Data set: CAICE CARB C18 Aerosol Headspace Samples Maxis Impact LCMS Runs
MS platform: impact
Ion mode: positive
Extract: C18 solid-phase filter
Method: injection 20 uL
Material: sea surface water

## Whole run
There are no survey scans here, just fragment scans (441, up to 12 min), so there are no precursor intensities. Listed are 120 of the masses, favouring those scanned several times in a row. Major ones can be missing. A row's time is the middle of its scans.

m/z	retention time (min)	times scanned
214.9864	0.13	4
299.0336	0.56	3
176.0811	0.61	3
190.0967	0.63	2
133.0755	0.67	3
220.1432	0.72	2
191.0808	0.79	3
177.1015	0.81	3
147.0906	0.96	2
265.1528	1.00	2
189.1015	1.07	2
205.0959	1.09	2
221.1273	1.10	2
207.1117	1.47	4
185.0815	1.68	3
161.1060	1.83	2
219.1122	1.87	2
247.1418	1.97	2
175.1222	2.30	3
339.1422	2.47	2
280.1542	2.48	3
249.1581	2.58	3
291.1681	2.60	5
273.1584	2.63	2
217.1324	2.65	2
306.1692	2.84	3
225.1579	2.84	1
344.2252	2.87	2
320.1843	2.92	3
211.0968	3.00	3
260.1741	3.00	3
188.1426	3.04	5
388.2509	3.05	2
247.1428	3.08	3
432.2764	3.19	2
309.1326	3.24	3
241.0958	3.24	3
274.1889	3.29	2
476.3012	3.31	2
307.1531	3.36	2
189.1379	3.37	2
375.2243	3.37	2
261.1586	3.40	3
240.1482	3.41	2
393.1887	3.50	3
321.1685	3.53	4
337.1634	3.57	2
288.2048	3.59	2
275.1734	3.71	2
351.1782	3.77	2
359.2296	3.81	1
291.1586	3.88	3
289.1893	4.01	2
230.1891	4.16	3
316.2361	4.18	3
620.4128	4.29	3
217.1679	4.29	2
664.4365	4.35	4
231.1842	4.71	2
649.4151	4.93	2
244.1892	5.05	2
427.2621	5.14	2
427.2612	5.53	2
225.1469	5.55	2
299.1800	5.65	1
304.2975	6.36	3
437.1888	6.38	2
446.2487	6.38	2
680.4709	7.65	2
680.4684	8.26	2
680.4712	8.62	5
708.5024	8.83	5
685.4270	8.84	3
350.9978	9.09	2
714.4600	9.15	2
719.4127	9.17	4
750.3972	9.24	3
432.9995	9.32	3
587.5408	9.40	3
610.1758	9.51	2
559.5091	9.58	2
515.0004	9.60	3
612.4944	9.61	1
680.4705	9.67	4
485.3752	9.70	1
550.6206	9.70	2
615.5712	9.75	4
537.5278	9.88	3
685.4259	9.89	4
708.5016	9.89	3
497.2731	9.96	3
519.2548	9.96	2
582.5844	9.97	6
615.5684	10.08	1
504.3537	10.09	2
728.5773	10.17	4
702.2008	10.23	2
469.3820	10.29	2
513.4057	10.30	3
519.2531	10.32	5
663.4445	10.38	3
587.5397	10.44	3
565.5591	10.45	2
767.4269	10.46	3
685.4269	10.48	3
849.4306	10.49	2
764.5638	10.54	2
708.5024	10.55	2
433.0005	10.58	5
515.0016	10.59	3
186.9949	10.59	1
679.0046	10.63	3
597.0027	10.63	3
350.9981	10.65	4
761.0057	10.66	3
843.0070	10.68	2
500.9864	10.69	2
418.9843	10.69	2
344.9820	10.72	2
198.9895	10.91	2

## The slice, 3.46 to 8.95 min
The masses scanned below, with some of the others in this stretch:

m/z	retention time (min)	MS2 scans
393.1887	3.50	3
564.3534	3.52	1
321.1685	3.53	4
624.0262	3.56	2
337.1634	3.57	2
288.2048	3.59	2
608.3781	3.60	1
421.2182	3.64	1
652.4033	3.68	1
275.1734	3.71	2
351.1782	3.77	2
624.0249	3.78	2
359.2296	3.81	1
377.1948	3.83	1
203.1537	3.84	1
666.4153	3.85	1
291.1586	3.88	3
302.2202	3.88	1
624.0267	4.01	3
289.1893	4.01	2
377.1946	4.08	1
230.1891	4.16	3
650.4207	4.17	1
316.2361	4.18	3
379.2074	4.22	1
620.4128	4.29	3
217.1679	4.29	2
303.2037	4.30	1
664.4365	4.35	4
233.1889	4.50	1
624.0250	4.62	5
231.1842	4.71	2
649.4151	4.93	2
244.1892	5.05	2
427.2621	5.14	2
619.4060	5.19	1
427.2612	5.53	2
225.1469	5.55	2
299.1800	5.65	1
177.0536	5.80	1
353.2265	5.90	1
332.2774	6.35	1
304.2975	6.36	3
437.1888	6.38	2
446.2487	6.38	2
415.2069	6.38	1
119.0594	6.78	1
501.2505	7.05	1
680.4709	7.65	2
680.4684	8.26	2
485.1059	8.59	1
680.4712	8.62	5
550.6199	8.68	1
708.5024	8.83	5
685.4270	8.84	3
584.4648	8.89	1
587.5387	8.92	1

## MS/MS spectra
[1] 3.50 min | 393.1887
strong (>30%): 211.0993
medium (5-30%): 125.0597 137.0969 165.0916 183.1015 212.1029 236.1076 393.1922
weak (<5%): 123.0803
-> Ion formula probably C21H29O7+. A better scan would help confirm this. Some main peaks are unassigned, so the spectrum may be mixed.

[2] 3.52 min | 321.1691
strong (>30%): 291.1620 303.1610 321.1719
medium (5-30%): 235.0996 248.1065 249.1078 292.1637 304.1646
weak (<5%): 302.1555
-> Reads as metal adduct ion.

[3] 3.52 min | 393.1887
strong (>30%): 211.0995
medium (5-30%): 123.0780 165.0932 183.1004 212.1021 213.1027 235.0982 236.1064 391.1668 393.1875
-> Ion formula probably C21H29O7+. A better scan would help confirm this. Some main peaks are unassigned, so the spectrum may be mixed.

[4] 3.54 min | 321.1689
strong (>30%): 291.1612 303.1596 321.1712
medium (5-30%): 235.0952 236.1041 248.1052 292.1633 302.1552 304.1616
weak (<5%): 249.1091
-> Reads as metal adduct ion.

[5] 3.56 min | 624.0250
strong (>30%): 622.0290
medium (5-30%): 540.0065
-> Reads as inorganic or metal-containing ion. A better scan would help confirm this.

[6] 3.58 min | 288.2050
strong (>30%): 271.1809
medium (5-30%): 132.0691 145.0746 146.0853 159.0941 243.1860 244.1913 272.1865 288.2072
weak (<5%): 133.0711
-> Ion C17H26N3O+, likely [M+H]+ of C17H25N3O; structure open.
Structure candidates for C17H25N3O [M+H]+, most likely first:
- NC(=O)CCCCCCCCCc1nc2ccccc2[nH]1 (in silico) 0.14
- not listed 0.86
Assigned peaks:
- 145.0746: C9H9N2+ loss of C8H17NO
- 243.1860: C16H23N2+ loss of CH3NO
- 271.1809: C17H23N2O+ loss of NH3
- 288.2072: C17H26N3O+ (precursor)

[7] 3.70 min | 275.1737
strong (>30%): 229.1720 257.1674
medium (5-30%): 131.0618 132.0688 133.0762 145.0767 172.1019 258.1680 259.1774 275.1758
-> Tentatively 9-(1H-benzimidazol-2-yl)nonanoic acid, O=C(O)CCCCCCCCc1nc2ccccc2[nH]1 (C16H22N2O2, [M+H]+).
Structure candidates for C16H22N2O2 [M+H]+, most likely first:
- 9-(1H-benzimidazol-2-yl)nonanoic acid, O=C(O)CCCCCCCCc1nc2ccccc2[nH]1 0.70
- not listed 0.30
Assigned peaks:
- 131.0618: C8H7N2+ loss of C8H16O2
- 133.0762: C8H9N2+ loss of C8H14O2
- 145.0767: C9H9N2+ loss of C7H14O2
- 229.1720: C15H21N2+ loss of CH2O2
- 257.1674: C16H21N2O+ loss of H2O
- 275.1758: C16H23N2O2+ (precursor)

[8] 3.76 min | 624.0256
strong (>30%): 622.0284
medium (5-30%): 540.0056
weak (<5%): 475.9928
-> Reads as inorganic or metal-containing ion. A better scan would help confirm this.

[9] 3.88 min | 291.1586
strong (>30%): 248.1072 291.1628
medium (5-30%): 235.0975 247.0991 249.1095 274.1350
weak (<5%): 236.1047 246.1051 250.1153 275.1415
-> Ion C18H19N4+, likely [M+H]+ of C18H18N4; structure open.
Structure candidates for C18H18N4 [M+H]+, most likely first:
- spiro[1,3-dihydroimidazo[4,5-b]phenazine-2,1'-cyclohexane], c1ccc2nc3cc4c(cc3nc2c1)NC1(CCCCC1)N4 0.23
- not listed 0.77
Assigned peaks:
- 235.0975: C14H11N4+ loss of C4H8
- 246.1051: C16H12N3+ loss of C2H7N
- 247.0991: C15H11N4+ loss of C3H8
- 274.1350: C18H16N3+ loss of NH3
- 291.1628: C18H19N4+ (precursor)

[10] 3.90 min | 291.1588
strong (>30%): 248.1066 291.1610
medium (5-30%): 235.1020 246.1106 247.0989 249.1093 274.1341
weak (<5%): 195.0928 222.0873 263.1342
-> Ion C18H19N4+, likely [M+H]+ of C18H18N4; structure open. A better scan would help confirm this.
Structure candidates for C18H18N4 [M+H]+, most likely first:
- spiro[1,3-dihydroimidazo[4,5-b]phenazine-2,1'-cyclohexane], c1ccc2nc3cc4c(cc3nc2c1)NC1(CCCCC1)N4 0.19
- not listed 0.81
Assigned peaks:
- 195.0928: C13H11N2+ loss of C5H8N2
- 247.0989: C15H11N4+ loss of C3H8
- 274.1341: C18H16N3+ loss of NH3
- 291.1610: C18H19N4+ (precursor)

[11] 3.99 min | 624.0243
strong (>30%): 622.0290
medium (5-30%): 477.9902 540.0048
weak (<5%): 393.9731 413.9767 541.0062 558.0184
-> Reads as inorganic or metal-containing ion. A better scan would help confirm this.

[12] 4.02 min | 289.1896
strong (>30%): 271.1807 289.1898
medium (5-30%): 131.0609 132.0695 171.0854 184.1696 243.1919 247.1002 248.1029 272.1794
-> Ion formula probably C17H25N2O2+.
Assigned peaks:
- 131.0609: C8H7N2+ loss of C9H18O2
- 184.1696: C11H22NO+ loss of C6H3NO
- 271.1807: C17H23N2O+ loss of H2O
- 289.1898: C17H25N2O2+ (precursor)

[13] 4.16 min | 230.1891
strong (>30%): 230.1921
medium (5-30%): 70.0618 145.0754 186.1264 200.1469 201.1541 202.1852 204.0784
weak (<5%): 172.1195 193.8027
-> Ion formula probably C16H24N+. A better scan would help confirm this.

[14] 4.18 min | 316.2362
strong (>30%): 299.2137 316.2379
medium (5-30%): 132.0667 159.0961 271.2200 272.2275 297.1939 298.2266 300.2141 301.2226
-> Ion C19H30N3O+, likely [M+H]+ of C19H29N3O; structure open.
Structure candidates for C19H29N3O [M+H]+, most likely first:
- NC(=O)CCCCCCCCCCCc1nc2ccccc2[nH]1 (in silico) 0.21
- not listed 0.79
Assigned peaks:
- 271.2200: C18H27N2+ loss of CH3NO
- 298.2266: C19H28N3+ loss of H2O
- 299.2137: C19H27N2O+ loss of NH3
- 316.2379: C19H30N3O+ (precursor)

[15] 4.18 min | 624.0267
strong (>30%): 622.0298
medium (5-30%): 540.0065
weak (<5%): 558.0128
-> Reads as inorganic or metal-containing ion. A better scan would help confirm this.

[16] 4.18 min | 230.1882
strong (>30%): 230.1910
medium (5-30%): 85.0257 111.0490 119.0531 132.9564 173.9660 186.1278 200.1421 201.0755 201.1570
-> Ion formula probably C16H24N+. A better scan would help confirm this.

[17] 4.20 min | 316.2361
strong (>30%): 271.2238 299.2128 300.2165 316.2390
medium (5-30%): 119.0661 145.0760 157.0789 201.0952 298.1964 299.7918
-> Ion formula C19H30N3O+; adduct and structure open. A better scan would help confirm this. Some main peaks are unassigned, so the spectrum may be mixed.

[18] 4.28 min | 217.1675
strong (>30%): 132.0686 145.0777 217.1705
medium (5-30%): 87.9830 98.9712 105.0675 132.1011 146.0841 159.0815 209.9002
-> Ion formula C14H21N2+; adduct and structure open. A better scan would help confirm this.

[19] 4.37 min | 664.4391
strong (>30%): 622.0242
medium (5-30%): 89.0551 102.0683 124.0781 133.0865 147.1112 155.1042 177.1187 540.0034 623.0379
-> Ion formula probably C30H66NO14+. This spectrum alone may not be enough to confirm it. Some main peaks are unassigned, so the spectrum may be mixed.

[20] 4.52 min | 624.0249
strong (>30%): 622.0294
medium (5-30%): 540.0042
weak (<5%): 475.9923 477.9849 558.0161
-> Reads as inorganic or metal-containing ion. A better scan would help confirm this.

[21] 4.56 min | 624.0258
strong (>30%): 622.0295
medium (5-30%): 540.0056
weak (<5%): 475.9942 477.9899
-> Reads as inorganic or metal-containing ion. A better scan would help confirm this.

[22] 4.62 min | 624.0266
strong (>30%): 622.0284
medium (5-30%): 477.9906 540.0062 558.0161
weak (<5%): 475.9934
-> Reads as inorganic or metal-containing ion. A better scan would help confirm this.

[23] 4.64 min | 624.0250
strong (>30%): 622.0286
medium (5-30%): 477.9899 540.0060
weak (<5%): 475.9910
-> Reads as inorganic or metal-containing ion. A better scan would help confirm this.

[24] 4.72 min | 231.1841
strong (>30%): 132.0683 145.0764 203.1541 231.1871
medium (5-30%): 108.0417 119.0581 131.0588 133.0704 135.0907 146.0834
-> Ion formula probably C15H23N2+.
Structure candidates for C15H22N2 [M+H]+, most likely first:
- 2-octyl-1H-benzimidazole, CCCCCCCCc1nc2ccccc2[nH]1 0.37
- not listed 0.63
Assigned peaks:
- 131.0588: C8H7N2+ loss of C7H16
- 135.0907: C8H11N2+ loss of C7H12
- 145.0764: C9H9N2+ loss of C6H14
- 203.1541: C13H19N2+ loss of C2H4
- 231.1871: C15H23N2+ (precursor)

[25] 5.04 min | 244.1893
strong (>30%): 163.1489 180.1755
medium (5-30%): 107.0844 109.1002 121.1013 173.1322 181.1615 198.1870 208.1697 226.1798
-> Ion C13H26NO3+, likely [M+H]+ of C13H25NO3; structure open.
Structure candidates for C13H25NO3 [M+H]+, most likely first:
- 13-amino-13-oxotridecanoic acid, NC(=O)CCCCCCCCCCCC(=O)O (in silico) 0.18
- 12-(methylamino)-12-oxododecanoic acid, CNC(=O)CCCCCCCCCCC(=O)O 0.03
- not listed 0.79
Assigned peaks:
- 107.0844: C8H11+
- 109.1002: C8H13+ loss of C5H13NO3
- 121.1013: C9H13+
- 163.1489: C12H19+
- 173.1322: C13H17+
- 180.1755: C12H22N+ loss of CH2O2 + H2O
- 198.1870: C12H24NO+ loss of CH2O2
- 208.1697: C13H22NO+ loss of 2 H2O
- 226.1798: C13H24NO2+ loss of H2O

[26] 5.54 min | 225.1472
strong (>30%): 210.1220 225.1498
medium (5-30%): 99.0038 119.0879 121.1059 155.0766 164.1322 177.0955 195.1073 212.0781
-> Ion formula probably C13H21O3+. A better scan would help confirm this.

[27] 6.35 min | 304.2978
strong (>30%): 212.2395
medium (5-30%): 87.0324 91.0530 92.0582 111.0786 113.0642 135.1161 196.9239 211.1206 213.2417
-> Ion formula C21H38N+; adduct and structure open.
Assigned peaks:
- 91.0530: C7H7+
- 135.1161: C10H15+ loss of C11H23N
- 212.2395: C14H30N+ loss of C7H8

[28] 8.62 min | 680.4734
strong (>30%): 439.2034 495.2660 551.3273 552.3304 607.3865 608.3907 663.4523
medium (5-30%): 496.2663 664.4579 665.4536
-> Ion formula probably C42H67NO4P+.
Assigned peaks:
- 439.2034: C26H32O4P+
- 495.2660: C30H40O4P+ loss of C12H27N
- 496.2663: C29H39NO4P+ loss of C13H28
- 551.3273: C34H48O4P+ loss of C8H19N
- 607.3865: C38H56O4P+ loss of C4H11N
- 608.3907: C37H55NO4P+ loss of C5H12
- 663.4523: C42H64O4P+ loss of NH3

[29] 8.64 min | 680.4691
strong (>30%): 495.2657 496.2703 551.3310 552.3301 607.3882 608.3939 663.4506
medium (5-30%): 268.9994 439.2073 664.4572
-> Ion formula probably C42H67NO4P+.
Assigned peaks:
- 439.2073: C26H32O4P+
- 495.2657: C30H40O4P+ loss of C12H27N
- 551.3310: C34H48O4P+ loss of C8H19N
- 552.3301: C33H47NO4P+ loss of C9H20
- 607.3882: C38H56O4P+ loss of C4H11N
- 663.4506: C42H64O4P+ loss of NH3

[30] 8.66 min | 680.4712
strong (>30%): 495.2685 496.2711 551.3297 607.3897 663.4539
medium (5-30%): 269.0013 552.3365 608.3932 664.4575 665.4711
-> Ion formula probably C42H67NO4P+.
Assigned peaks:
- 495.2685: C30H40O4P+ loss of C12H27N
- 551.3297: C34H48O4P+ loss of C8H19N
- 607.3897: C38H56O4P+ loss of C4H11N
- 663.4539: C42H64O4P+ loss of NH3

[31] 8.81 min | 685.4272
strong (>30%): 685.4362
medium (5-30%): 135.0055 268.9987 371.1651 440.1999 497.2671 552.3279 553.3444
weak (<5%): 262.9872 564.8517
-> Ion formula probably C42H63NaO4P+. Another ion of the same compound would help confirm this.

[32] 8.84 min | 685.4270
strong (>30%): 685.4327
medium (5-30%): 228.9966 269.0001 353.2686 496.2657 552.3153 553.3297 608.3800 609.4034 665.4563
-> Ion formula probably C42H63NaO4P+. Another ion of the same compound would help confirm this.

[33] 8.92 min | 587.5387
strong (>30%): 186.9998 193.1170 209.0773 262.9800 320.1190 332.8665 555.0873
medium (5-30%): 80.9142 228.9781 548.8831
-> Ion formula probably C36H72N2NaO2+. Another ion of the same compound would help confirm this. Some main peaks are unassigned, so the spectrum may be mixed.

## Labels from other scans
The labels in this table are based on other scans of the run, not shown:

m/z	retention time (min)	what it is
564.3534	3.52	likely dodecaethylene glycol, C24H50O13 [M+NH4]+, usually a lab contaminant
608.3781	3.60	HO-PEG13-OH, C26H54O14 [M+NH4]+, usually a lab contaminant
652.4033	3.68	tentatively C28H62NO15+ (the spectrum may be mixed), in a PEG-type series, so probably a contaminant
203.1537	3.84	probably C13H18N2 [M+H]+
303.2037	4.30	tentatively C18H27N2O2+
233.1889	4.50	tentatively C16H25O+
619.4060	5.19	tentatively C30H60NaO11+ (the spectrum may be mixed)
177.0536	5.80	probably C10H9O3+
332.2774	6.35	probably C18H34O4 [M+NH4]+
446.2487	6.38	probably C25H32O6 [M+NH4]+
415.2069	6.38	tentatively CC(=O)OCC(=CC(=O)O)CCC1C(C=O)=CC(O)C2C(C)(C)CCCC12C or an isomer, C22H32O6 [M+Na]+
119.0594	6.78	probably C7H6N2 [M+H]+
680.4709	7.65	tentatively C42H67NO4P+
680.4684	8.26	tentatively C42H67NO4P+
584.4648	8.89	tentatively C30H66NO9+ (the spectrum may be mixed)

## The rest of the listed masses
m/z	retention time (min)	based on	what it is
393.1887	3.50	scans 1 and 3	tentatively C21H29O7+ (the spectrum may be mixed)
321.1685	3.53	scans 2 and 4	probably a metal adduct ion
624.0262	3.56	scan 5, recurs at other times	probably an inorganic or metal-containing ion (perhaps background, or a peak's tail)
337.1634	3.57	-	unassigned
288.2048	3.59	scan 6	probably C17H25N3O [M+H]+
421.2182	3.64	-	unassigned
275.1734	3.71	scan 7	tentatively 9-(1H-benzimidazol-2-yl)nonanoic acid, C16H22N2O2 [M+H]+
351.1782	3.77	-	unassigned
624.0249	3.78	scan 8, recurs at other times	probably an inorganic or metal-containing ion (perhaps background, or a peak's tail)
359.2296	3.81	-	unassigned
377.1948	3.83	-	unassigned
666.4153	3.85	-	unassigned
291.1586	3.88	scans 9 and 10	probably C18H18N4 [M+H]+
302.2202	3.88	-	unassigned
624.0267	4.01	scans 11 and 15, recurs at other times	probably an inorganic or metal-containing ion (perhaps background, or a peak's tail)
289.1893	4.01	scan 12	tentatively C17H25N2O2+
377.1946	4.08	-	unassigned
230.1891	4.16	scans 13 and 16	tentatively C16H24N+
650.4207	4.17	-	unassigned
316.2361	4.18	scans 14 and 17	probably C19H29N3O [M+H]+
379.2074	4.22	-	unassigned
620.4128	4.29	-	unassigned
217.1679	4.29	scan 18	probably C14H21N2+
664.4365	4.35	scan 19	tentatively C30H66NO14+ (the spectrum may be mixed)
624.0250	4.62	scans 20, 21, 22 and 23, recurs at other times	probably an inorganic or metal-containing ion (perhaps background, or a peak's tail)
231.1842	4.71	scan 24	tentatively C15H23N2+
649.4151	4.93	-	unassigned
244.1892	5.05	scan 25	probably C13H25NO3 [M+H]+
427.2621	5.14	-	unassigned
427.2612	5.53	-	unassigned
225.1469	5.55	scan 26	tentatively C13H21O3+
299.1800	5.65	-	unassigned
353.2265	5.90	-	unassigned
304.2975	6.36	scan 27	C21H38N+
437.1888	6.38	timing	probably [M+2Na-H]+ of the molecule that gives 415.2069 (C22H32O6)
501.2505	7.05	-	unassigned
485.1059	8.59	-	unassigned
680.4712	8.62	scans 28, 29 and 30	tentatively C42H67NO4P+
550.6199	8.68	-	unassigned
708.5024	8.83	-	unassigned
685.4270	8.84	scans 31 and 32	tentatively C42H63NaO4P+
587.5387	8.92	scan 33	tentatively C36H72N2NaO2+ (the spectrum may be mixed)

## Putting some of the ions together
- At 6.38 min, 2 masses probably come from one molecule, tentatively CC(=O)OCC(=CC(=O)O)CCC1C(C=O)=CC(O)C2C(C)(C)CCCC12C or an isomer (C22H32O6): 415.2069 [M+Na]+ and 437.1888 [M+2Na-H]+.